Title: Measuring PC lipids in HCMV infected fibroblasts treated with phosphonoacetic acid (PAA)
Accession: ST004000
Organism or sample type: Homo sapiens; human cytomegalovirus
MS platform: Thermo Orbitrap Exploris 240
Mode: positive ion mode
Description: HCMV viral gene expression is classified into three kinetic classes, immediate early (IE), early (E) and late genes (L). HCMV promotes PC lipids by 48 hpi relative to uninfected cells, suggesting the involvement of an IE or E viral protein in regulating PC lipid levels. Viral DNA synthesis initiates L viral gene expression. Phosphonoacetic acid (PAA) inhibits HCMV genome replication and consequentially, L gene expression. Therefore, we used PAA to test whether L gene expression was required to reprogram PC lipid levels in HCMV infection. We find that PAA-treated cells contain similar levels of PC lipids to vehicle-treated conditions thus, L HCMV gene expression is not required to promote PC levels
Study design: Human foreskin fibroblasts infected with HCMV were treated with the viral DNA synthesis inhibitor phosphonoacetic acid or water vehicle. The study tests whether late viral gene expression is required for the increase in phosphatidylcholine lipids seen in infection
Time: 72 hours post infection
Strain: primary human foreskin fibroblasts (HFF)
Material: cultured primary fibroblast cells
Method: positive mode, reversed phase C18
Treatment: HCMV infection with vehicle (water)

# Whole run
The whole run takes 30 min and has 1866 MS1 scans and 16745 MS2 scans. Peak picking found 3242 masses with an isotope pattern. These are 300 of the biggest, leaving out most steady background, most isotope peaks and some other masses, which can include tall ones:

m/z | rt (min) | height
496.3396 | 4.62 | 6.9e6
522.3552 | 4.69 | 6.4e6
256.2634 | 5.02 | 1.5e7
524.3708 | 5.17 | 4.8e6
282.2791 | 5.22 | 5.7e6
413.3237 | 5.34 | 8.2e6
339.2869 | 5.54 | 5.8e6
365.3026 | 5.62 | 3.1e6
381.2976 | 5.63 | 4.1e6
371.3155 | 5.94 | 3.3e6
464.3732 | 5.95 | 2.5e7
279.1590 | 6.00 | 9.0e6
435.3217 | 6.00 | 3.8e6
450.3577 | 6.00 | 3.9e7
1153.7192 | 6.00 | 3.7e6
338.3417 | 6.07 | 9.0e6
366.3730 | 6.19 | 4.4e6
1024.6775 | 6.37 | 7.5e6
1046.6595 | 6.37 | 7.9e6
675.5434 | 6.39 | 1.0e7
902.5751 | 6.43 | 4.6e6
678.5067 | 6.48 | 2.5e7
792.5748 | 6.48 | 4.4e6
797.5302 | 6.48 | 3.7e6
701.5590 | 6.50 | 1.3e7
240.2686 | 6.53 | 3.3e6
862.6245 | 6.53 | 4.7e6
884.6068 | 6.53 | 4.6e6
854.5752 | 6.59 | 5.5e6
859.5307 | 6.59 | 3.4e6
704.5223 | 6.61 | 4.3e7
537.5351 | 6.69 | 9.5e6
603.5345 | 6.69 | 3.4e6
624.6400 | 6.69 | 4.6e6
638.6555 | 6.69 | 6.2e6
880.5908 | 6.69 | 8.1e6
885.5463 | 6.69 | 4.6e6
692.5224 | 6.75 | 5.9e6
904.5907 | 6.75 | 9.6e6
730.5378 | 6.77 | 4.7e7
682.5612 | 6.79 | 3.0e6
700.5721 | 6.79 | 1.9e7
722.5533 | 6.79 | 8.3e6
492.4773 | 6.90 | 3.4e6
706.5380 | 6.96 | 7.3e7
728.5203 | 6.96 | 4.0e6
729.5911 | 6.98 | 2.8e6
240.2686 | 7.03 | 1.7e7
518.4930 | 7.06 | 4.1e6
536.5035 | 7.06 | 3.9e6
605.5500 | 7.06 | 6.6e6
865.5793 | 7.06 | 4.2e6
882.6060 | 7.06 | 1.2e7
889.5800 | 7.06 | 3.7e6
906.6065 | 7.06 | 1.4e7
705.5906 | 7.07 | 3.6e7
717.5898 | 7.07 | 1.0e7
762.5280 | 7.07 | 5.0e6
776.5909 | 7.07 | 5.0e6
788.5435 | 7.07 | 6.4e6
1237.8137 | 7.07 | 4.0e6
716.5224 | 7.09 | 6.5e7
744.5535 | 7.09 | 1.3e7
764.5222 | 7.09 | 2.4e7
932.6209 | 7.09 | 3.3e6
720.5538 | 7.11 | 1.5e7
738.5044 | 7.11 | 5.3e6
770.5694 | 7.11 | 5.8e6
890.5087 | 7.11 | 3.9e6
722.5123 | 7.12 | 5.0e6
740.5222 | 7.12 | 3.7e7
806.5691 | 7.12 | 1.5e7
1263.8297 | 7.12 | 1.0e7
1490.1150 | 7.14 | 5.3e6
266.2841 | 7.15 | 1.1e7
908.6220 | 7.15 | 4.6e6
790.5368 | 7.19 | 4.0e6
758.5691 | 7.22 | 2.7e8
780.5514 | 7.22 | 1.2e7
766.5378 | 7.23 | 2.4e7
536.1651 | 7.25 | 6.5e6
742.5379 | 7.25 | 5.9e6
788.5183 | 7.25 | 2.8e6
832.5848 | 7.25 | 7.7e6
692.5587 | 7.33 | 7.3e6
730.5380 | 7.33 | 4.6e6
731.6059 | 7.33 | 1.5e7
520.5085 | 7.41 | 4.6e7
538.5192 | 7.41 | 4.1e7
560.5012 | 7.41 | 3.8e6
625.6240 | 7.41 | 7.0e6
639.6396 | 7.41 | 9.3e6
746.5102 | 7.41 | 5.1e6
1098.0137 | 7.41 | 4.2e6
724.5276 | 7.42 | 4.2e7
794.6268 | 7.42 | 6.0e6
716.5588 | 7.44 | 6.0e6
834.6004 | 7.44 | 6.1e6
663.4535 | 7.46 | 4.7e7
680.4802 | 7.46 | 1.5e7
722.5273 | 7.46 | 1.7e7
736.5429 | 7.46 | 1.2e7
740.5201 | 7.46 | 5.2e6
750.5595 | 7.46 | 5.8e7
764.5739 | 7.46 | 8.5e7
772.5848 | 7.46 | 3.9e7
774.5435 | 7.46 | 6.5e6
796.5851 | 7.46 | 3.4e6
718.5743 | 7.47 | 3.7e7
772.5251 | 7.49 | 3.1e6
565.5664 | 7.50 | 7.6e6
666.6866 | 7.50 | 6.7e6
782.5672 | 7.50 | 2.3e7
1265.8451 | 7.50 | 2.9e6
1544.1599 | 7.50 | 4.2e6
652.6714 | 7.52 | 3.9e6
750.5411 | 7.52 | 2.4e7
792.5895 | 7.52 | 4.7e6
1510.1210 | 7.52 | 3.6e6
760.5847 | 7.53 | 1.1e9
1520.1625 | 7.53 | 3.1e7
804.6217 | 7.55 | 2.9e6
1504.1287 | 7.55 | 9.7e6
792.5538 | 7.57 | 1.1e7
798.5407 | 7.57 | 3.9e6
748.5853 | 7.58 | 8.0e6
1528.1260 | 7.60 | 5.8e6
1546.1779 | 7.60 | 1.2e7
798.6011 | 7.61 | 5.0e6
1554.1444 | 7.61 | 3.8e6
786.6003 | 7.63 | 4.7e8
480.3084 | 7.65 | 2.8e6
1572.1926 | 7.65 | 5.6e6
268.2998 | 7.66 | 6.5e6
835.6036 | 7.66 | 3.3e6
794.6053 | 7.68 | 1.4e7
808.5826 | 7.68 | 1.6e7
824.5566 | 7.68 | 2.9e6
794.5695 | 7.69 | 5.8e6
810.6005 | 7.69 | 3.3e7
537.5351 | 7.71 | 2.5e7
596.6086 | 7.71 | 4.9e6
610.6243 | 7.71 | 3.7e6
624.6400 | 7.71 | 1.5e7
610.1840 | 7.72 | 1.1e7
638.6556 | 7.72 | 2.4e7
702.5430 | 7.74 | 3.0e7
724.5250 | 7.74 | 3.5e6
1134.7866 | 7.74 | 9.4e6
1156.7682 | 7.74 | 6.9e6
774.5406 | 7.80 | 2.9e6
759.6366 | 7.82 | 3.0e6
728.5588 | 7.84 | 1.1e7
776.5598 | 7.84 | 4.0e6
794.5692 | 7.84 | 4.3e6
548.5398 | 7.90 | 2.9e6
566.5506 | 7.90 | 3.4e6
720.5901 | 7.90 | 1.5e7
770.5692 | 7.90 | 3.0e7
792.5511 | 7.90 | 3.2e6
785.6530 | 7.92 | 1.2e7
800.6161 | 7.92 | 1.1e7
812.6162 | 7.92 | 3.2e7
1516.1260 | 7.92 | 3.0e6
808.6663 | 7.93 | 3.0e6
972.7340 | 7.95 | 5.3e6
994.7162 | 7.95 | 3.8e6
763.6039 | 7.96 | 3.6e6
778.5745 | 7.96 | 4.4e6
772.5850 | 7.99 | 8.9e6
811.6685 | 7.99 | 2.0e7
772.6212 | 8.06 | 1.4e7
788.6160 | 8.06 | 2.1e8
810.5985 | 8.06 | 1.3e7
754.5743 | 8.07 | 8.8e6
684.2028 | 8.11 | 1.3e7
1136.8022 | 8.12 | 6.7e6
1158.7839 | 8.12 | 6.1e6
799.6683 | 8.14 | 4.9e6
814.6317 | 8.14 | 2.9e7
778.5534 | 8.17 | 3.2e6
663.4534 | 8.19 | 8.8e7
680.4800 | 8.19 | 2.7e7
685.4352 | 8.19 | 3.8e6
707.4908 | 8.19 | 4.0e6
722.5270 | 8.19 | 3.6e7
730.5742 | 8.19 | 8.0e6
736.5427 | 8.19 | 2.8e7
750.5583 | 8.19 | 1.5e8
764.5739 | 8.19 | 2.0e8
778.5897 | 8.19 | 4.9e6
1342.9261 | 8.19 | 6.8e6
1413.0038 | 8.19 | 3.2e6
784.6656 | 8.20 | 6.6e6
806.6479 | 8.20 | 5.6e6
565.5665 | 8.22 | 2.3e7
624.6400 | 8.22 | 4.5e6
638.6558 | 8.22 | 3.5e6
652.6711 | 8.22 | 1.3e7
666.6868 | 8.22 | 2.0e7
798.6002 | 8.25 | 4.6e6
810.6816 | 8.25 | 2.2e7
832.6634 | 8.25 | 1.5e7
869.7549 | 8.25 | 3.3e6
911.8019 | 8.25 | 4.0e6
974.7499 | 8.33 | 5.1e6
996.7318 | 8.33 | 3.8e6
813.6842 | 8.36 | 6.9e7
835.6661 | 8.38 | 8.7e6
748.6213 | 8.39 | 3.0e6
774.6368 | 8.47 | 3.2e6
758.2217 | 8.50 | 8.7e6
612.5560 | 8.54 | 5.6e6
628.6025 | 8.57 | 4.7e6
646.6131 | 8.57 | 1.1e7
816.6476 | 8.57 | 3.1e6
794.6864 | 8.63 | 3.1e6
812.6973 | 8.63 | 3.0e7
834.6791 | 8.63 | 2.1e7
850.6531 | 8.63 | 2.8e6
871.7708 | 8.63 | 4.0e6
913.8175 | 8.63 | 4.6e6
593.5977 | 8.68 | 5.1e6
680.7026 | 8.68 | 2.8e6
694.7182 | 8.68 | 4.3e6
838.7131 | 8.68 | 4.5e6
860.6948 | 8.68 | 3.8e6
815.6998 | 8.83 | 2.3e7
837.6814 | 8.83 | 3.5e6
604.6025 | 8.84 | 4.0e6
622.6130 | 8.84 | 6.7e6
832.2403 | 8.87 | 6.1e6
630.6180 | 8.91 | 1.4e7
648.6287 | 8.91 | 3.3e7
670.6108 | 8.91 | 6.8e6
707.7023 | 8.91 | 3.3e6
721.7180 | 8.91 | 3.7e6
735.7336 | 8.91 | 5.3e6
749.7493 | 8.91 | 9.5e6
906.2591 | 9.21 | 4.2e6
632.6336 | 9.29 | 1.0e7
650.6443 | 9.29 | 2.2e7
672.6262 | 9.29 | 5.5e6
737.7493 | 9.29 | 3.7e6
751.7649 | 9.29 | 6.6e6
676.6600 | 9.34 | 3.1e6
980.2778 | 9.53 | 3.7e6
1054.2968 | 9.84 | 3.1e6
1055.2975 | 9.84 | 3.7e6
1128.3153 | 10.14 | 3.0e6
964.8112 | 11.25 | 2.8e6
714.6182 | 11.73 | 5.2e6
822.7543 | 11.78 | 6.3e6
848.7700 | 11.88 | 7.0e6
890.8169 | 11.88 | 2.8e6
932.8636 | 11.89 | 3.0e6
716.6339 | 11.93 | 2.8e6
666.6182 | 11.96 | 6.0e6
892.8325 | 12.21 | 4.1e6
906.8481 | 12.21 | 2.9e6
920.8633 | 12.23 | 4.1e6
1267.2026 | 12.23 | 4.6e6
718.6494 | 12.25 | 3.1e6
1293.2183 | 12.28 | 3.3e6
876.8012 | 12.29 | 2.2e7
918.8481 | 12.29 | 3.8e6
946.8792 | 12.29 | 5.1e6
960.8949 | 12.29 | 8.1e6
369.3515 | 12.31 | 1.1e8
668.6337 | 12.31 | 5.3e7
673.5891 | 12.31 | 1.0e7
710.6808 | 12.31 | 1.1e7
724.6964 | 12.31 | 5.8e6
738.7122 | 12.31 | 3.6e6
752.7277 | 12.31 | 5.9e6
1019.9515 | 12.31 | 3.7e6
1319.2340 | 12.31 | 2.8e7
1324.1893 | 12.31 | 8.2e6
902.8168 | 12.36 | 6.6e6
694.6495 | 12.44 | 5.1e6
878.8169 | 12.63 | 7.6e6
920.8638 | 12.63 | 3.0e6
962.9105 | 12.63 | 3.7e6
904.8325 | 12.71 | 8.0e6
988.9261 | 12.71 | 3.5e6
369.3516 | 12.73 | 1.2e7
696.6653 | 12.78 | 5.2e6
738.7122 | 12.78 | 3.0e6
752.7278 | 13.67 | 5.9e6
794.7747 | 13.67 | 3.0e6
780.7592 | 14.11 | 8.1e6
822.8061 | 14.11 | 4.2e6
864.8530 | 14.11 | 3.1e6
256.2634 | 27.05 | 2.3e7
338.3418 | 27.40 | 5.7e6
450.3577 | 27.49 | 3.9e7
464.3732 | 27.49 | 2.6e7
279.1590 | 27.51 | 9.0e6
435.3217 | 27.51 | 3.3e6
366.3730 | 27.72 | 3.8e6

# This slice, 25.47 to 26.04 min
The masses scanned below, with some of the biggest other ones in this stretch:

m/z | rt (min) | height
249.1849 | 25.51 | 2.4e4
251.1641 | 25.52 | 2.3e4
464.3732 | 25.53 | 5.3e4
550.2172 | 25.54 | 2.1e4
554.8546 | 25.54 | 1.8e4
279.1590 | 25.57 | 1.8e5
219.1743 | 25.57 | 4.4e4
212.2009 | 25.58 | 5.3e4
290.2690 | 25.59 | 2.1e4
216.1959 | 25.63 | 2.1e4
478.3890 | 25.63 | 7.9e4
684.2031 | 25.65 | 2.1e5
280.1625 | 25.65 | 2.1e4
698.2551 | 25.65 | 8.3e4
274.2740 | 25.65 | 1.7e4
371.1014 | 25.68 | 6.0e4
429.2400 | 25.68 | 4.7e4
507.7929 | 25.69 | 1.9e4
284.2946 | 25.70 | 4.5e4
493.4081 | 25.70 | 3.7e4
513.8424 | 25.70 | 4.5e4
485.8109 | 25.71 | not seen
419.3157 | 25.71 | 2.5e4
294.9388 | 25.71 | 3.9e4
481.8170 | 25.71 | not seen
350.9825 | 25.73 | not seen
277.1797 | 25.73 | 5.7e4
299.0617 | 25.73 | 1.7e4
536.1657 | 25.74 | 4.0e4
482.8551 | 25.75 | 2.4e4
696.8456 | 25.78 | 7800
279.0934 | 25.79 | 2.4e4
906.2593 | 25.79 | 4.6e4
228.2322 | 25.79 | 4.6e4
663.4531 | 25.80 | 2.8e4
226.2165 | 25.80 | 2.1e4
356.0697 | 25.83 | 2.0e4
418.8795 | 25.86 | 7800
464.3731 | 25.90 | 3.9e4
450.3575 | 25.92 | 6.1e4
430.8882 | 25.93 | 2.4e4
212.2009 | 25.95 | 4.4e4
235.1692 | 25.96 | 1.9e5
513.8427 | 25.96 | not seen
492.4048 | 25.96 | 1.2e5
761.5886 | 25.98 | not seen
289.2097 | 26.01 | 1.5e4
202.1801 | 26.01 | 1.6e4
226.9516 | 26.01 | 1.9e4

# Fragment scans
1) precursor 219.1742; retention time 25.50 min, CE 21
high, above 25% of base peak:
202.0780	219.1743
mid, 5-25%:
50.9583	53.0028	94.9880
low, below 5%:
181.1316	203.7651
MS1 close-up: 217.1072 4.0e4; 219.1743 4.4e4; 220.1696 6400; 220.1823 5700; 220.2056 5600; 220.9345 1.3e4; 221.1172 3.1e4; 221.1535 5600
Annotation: Tentative composition C15H23O+. This scan alone may not settle the call.

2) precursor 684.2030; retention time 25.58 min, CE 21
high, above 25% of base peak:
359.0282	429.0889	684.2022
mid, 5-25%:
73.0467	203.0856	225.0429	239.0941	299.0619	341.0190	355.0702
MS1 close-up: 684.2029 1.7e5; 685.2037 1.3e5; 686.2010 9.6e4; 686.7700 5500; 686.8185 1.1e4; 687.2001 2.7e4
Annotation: Reads as siloxane background ion.

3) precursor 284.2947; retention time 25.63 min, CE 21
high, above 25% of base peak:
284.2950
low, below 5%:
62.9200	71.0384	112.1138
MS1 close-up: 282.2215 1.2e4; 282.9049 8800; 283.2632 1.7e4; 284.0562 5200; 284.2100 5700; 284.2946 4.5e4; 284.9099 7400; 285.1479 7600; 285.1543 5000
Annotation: Tentative composition C18H38NO+.

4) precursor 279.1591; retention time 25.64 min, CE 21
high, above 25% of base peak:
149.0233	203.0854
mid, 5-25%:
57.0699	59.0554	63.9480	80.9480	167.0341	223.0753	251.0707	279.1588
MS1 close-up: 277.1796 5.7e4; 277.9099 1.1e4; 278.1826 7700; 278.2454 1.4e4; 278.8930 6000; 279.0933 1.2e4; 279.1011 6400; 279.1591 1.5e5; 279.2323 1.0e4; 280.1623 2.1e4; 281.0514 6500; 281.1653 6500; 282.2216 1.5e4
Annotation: Composition C16H23O4+; not identified further. This scan alone may not settle the call.

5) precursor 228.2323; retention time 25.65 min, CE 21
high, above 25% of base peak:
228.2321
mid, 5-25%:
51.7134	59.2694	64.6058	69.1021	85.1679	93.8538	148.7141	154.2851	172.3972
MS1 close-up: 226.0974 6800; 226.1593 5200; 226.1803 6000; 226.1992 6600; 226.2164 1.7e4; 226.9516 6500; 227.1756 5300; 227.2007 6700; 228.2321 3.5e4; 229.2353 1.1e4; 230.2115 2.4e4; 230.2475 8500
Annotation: Tentative composition C14H30NO+. This scan alone may not settle the call.

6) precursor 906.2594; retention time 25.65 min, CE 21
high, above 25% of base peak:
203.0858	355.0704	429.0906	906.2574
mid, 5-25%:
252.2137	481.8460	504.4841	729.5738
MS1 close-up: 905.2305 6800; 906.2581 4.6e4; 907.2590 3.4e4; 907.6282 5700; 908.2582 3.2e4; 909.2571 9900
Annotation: Reads as siloxane background ion.

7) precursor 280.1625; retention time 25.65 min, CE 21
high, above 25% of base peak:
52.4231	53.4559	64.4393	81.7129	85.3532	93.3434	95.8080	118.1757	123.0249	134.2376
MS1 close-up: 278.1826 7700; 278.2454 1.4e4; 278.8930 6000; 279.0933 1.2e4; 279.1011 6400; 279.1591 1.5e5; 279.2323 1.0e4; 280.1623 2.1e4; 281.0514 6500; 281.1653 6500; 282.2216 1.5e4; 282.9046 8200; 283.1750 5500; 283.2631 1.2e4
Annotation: Composition C16H23O4+; not identified further. The selected precursor is its M+1 isotope peak.

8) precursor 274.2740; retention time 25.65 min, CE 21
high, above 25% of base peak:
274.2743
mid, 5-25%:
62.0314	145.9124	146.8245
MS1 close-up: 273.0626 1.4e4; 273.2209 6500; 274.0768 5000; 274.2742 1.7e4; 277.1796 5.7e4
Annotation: Tentative composition C16H36NO2+.

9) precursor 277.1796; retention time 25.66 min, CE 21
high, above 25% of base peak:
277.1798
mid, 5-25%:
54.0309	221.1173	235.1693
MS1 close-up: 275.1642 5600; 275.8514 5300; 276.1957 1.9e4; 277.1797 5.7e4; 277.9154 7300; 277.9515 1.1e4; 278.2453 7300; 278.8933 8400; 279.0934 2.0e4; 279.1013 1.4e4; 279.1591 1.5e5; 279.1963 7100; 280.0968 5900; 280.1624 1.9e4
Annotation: Tentative composition C17H25O3+.
Peak formulas, by exact mass: 277.1798: C17H25O3+ (precursor) | 235.1693: C15H23O2+ | 221.1173: C13H17O3+

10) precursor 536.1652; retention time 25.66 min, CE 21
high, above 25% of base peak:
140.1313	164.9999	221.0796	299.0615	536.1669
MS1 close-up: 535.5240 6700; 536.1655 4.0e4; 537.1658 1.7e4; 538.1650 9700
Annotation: Reads as siloxane background ion. This scan alone may not settle the call.

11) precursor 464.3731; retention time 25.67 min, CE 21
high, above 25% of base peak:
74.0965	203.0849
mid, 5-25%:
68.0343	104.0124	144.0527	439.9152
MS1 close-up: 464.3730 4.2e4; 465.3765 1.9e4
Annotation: Tentative composition C28H50NO4+. This scan alone may not settle the call.

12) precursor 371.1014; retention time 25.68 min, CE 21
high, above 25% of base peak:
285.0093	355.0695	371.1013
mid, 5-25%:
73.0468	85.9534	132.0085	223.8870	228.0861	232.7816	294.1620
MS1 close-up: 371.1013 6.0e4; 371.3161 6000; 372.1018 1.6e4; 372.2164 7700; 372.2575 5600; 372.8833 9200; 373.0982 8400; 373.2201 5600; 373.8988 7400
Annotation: Reads as siloxane background ion. This scan alone may not settle the call.

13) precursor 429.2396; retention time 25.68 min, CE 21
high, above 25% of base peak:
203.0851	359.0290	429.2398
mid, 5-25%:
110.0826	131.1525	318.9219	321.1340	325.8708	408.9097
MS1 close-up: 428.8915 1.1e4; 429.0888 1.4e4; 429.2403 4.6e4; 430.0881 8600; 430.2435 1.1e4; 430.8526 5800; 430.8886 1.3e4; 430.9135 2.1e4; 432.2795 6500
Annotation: Reads as siloxane background ion. This scan alone may not settle the call.

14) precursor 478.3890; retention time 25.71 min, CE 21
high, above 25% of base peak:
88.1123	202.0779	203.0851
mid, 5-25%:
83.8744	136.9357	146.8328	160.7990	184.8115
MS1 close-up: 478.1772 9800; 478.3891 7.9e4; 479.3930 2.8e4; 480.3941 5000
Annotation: Tentative composition C29H52NO4+. This scan alone may not settle the call.

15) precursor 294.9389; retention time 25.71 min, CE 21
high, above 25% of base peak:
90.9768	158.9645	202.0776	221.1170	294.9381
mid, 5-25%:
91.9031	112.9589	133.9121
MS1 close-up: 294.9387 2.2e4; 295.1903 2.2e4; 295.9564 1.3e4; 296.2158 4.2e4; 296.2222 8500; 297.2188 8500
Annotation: Reads as salt cluster ion. The spectrum may be mixed.

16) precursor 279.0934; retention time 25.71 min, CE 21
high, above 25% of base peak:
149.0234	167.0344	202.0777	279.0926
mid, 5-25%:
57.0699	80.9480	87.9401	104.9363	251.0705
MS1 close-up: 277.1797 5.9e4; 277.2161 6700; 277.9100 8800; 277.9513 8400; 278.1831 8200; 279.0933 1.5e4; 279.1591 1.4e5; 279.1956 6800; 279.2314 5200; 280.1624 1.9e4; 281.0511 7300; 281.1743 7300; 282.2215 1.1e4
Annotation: Tentative composition C18H16OP+. The call may need more than this one scan. The spectrum may be mixed.

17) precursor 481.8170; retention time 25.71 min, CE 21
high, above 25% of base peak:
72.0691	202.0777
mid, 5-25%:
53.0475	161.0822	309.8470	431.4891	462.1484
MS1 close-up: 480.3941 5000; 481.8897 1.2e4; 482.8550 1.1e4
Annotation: Reads as inorganic or metal-containing ion. This scan alone may not settle the call.

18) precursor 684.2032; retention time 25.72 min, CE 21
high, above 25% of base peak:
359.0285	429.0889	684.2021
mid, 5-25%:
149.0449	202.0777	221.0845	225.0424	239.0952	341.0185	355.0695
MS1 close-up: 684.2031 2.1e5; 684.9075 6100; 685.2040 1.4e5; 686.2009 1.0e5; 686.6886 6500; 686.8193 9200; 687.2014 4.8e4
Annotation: Reads as siloxane background ion.

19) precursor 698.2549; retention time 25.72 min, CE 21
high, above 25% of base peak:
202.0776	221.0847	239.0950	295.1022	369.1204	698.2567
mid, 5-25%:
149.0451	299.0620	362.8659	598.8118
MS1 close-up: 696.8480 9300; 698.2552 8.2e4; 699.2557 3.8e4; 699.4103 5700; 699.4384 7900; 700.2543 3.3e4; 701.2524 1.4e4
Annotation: Reads as siloxane background ion. This scan alone may not settle the call.

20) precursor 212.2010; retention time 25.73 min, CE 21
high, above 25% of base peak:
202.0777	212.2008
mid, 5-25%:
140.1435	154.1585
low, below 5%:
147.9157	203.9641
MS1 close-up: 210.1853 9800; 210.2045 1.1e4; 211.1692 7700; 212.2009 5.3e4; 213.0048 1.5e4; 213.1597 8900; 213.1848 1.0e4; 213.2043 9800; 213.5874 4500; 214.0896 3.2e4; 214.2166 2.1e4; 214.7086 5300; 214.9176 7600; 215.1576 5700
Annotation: Tentative composition C13H26NO+. This scan alone may not settle the call.

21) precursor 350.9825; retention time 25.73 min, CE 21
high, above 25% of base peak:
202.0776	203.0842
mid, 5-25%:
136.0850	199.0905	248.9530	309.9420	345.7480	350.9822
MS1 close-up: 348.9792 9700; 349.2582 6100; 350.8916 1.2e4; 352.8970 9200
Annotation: Reads as inorganic or metal-containing ion. This scan alone may not settle the call.

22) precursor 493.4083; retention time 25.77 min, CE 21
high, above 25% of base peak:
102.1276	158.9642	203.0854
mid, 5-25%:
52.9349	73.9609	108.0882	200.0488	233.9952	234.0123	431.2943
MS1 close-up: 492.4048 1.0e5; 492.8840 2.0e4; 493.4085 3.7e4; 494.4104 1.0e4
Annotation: Tentative composition C30H54NO4+. The selected precursor is its M+1 isotope peak.

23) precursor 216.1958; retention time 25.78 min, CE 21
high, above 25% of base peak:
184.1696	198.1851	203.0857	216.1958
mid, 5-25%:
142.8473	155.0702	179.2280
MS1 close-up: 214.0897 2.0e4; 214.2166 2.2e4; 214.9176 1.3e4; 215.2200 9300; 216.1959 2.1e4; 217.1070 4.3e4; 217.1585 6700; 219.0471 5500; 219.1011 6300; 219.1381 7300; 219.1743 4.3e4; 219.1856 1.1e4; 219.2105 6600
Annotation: Composition C12H26NO2+; not identified further. This scan alone may not settle the call. Some main peaks are unassigned, so the spectrum may be mixed.

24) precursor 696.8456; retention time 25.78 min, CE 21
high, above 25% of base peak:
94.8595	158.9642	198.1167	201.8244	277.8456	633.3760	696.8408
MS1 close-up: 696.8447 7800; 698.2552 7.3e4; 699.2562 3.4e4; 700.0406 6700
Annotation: Reads as inorganic or metal-containing ion.

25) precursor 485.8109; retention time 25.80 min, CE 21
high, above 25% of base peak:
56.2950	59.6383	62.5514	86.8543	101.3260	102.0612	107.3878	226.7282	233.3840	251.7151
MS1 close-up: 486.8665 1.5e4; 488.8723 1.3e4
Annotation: Reads as inorganic or metal-containing ion. This scan alone may not settle the call.

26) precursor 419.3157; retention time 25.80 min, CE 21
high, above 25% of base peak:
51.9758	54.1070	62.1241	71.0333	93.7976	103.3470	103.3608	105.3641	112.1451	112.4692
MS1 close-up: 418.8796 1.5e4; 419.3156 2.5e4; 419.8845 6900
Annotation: Tentative composition C26H43O4+. Some main peaks are unassigned, so the spectrum may be mixed.

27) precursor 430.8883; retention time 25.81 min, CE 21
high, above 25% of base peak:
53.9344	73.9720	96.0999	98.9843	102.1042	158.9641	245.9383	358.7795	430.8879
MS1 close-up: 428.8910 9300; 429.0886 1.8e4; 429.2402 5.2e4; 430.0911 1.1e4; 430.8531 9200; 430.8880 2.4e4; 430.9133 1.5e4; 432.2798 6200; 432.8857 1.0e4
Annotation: Reads as inorganic or metal-containing ion. The spectrum may be mixed.

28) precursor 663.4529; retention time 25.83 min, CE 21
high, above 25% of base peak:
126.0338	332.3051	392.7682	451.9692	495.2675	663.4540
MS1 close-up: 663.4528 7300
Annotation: Composition C42H64O4P+; not identified further. This scan alone may not settle the call.

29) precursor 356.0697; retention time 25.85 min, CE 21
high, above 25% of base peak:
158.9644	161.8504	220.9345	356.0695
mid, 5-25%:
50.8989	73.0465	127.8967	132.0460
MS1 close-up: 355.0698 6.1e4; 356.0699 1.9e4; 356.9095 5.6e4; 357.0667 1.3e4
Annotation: Reads as inorganic or metal-containing ion.

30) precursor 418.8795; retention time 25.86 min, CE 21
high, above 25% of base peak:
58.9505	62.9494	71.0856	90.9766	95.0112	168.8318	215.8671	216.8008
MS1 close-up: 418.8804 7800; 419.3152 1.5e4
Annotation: Reads as inorganic or metal-containing ion. The spectrum may be mixed.

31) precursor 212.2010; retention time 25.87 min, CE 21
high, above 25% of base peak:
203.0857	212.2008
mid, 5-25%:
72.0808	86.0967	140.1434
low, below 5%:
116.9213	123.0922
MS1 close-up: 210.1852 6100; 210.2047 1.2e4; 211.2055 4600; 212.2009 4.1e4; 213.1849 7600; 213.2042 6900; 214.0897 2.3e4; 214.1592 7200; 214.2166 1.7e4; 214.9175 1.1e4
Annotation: Tentative composition C13H26NO+.

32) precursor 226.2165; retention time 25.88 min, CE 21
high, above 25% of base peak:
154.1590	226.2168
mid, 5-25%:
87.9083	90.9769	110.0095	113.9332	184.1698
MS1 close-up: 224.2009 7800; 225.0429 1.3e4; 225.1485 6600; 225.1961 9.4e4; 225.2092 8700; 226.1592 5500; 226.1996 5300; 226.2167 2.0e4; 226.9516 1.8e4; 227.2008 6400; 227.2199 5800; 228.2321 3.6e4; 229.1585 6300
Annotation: Tentative composition C14H28NO+.
Peak formulas, by exact mass: 226.2168: C14H28NO+ (precursor) | 184.1698: C11H22NO+ | 154.1590: C10H20N+

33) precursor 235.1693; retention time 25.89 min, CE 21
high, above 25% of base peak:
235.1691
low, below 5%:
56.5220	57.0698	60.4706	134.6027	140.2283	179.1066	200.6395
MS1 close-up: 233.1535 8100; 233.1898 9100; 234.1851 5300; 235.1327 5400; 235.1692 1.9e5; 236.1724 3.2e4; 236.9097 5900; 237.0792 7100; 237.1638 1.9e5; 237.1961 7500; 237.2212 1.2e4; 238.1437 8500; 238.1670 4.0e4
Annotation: [M+H]+ of C15H22O2, probably 3,5-Ditert-butyl-4-hydroxybenzaldehyde, CC(C)(C)c1cc(C=O)cc(C(C)(C)C)c1O.

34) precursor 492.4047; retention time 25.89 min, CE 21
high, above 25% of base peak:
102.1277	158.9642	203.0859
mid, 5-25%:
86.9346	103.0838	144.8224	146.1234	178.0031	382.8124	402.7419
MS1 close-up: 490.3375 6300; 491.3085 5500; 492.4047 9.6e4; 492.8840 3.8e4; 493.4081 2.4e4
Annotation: Tentative composition C30H54NO4+. This scan alone may not settle the call.

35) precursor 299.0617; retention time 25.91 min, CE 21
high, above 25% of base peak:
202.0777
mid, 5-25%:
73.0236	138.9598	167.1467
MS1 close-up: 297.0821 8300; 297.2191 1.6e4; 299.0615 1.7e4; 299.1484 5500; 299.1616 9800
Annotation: Tentative composition C20H12OP+. May be an in-source fragment.

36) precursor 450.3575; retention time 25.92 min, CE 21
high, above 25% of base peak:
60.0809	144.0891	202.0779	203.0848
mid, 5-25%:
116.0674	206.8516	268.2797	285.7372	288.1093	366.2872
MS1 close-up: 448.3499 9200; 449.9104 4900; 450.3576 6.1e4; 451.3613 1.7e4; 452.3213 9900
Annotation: Tentative composition C27H48NO4+. Some main peaks are unassigned, so the spectrum may be mixed.

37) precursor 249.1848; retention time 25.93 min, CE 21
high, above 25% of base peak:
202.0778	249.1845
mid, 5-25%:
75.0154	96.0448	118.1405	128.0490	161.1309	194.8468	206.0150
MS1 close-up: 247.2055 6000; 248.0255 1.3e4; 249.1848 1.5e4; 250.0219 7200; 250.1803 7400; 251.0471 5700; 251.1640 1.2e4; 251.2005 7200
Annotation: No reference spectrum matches. No confident formula.

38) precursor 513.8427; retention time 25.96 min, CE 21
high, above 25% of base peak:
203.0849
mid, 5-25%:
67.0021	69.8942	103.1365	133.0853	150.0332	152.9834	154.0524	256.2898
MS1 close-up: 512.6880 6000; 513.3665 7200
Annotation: Reads as inorganic or metal-containing ion. This scan alone may not settle the call.

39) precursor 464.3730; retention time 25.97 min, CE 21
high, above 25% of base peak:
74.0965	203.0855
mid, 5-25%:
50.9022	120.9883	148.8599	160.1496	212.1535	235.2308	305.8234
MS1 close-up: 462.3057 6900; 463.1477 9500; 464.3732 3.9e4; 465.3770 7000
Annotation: Tentative composition C28H50NO4+.

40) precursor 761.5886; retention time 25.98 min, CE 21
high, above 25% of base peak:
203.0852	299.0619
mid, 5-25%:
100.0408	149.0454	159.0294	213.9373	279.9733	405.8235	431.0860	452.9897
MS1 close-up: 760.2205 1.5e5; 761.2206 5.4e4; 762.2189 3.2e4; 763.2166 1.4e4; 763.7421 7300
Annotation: Tentative composition C42H83NO8P+. The selected precursor is its M+1 isotope peak.

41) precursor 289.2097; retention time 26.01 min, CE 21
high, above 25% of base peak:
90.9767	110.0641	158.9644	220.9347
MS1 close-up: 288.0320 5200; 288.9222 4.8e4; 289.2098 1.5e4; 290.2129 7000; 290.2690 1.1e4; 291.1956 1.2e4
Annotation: Reads as inorganic or metal-containing ion. The spectrum may be mixed.

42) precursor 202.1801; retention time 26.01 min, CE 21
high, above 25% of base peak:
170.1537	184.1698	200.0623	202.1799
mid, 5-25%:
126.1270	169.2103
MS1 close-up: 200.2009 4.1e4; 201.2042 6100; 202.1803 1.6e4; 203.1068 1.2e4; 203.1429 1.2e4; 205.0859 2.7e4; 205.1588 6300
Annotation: Likely formula C11H23NO2 ([M+H]+, ion C11H24NO2+).
Peak formulas, by exact mass: 202.1799: C11H24NO2+ (precursor) | 184.1698: C11H22NO+ | 170.1537: C10H20NO+ | 126.1270: C8H16N+

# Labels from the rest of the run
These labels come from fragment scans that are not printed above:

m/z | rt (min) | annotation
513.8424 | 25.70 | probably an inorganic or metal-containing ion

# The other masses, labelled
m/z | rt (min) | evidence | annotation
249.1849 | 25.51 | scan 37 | unknown
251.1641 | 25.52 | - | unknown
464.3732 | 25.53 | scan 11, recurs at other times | tentatively C28H50NO4+ (perhaps background, or a peak's tail)
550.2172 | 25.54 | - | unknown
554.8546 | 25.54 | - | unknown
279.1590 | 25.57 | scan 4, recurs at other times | probably C16H23O4+ (perhaps background, or a peak's tail)
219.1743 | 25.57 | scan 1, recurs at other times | tentatively C15H23O+ (perhaps background, or a peak's tail)
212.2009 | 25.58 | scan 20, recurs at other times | tentatively C13H26NO+ (perhaps background, or a peak's tail)
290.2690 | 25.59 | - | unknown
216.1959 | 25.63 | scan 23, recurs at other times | probably C12H26NO2+ (the spectrum may be mixed) (perhaps background, or a peak's tail)
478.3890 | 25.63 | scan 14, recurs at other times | tentatively C29H52NO4+ (perhaps background, or a peak's tail)
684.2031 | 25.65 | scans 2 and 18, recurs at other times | probably a siloxane background ion (perhaps background, or a peak's tail)
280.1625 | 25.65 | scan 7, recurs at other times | perhaps an isotope peak of C16H23O4+ (perhaps background, or a peak's tail)
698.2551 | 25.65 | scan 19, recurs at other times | probably a siloxane background ion (perhaps background, or a peak's tail)
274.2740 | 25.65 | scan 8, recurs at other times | tentatively C16H36NO2+ (perhaps background, or a peak's tail)
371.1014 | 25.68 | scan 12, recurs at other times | probably a siloxane background ion (perhaps background, or a peak's tail)
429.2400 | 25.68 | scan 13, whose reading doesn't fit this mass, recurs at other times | unknown (perhaps background, or a peak's tail)
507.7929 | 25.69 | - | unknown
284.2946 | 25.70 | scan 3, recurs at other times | tentatively C18H38NO+ (perhaps background, or a peak's tail)
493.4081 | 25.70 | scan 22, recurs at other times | perhaps an isotope peak of C30H54NO4+ (perhaps background, or a peak's tail)
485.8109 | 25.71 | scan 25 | probably an inorganic or metal-containing ion (not in the survey scan, so doubtful)
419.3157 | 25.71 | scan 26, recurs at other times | tentatively C26H43O4+ (the spectrum may be mixed) (perhaps background, or a peak's tail)
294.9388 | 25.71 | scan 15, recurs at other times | probably a salt cluster ion (perhaps background, or a peak's tail)
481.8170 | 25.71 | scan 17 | probably an inorganic or metal-containing ion (not in the survey scan, so doubtful)
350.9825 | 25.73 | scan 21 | probably an inorganic or metal-containing ion (not in the survey scan, so doubtful)
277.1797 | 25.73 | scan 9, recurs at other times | tentatively C17H25O3+ (perhaps background, or a peak's tail)
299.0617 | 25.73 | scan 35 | tentatively C20H12OP+
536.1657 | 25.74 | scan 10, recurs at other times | probably a siloxane background ion (perhaps background, or a peak's tail)
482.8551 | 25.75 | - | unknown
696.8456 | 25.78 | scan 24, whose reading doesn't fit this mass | unknown
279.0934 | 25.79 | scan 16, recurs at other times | tentatively C18H16OP+ (the spectrum may be mixed) (perhaps background, or a peak's tail)
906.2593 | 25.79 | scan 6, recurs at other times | probably a siloxane background ion (perhaps background, or a peak's tail)
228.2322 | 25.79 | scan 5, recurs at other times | tentatively C14H30NO+ (perhaps background, or a peak's tail)
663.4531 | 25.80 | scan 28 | probably C42H64O4P+
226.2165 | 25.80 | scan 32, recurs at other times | tentatively C14H28NO+ (perhaps background, or a peak's tail)
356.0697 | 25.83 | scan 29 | probably an inorganic or metal-containing ion
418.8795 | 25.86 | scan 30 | probably an inorganic or metal-containing ion
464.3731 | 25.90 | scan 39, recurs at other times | tentatively C28H50NO4+ (perhaps background, or a peak's tail)
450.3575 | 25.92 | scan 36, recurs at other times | tentatively C27H48NO4+ (the spectrum may be mixed) (perhaps background, or a peak's tail)
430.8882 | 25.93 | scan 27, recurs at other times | probably an inorganic or metal-containing ion (perhaps background, or a peak's tail)
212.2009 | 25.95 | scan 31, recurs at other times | tentatively C13H26NO+ (perhaps background, or a peak's tail)
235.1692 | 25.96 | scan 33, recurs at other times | likely 3,5-Ditert-butyl-4-hydroxybenzaldehyde, C15H22O2 [M+H]+, usually a lab contaminant (perhaps background, or a peak's tail)
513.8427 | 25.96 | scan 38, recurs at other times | probably an inorganic or metal-containing ion (not in the survey scan, so doubtful) (perhaps background, or a peak's tail)
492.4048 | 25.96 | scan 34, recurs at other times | tentatively C30H54NO4+ (perhaps background, or a peak's tail)
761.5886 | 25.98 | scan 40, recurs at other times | perhaps an isotope peak of C42H83NO8P+ (not in the survey scan, so doubtful) (perhaps background, or a peak's tail)
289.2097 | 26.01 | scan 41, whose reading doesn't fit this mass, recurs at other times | unknown (perhaps background, or a peak's tail)
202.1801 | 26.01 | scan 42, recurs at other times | probably C11H23NO2 [M+H]+ (perhaps background, or a peak's tail)
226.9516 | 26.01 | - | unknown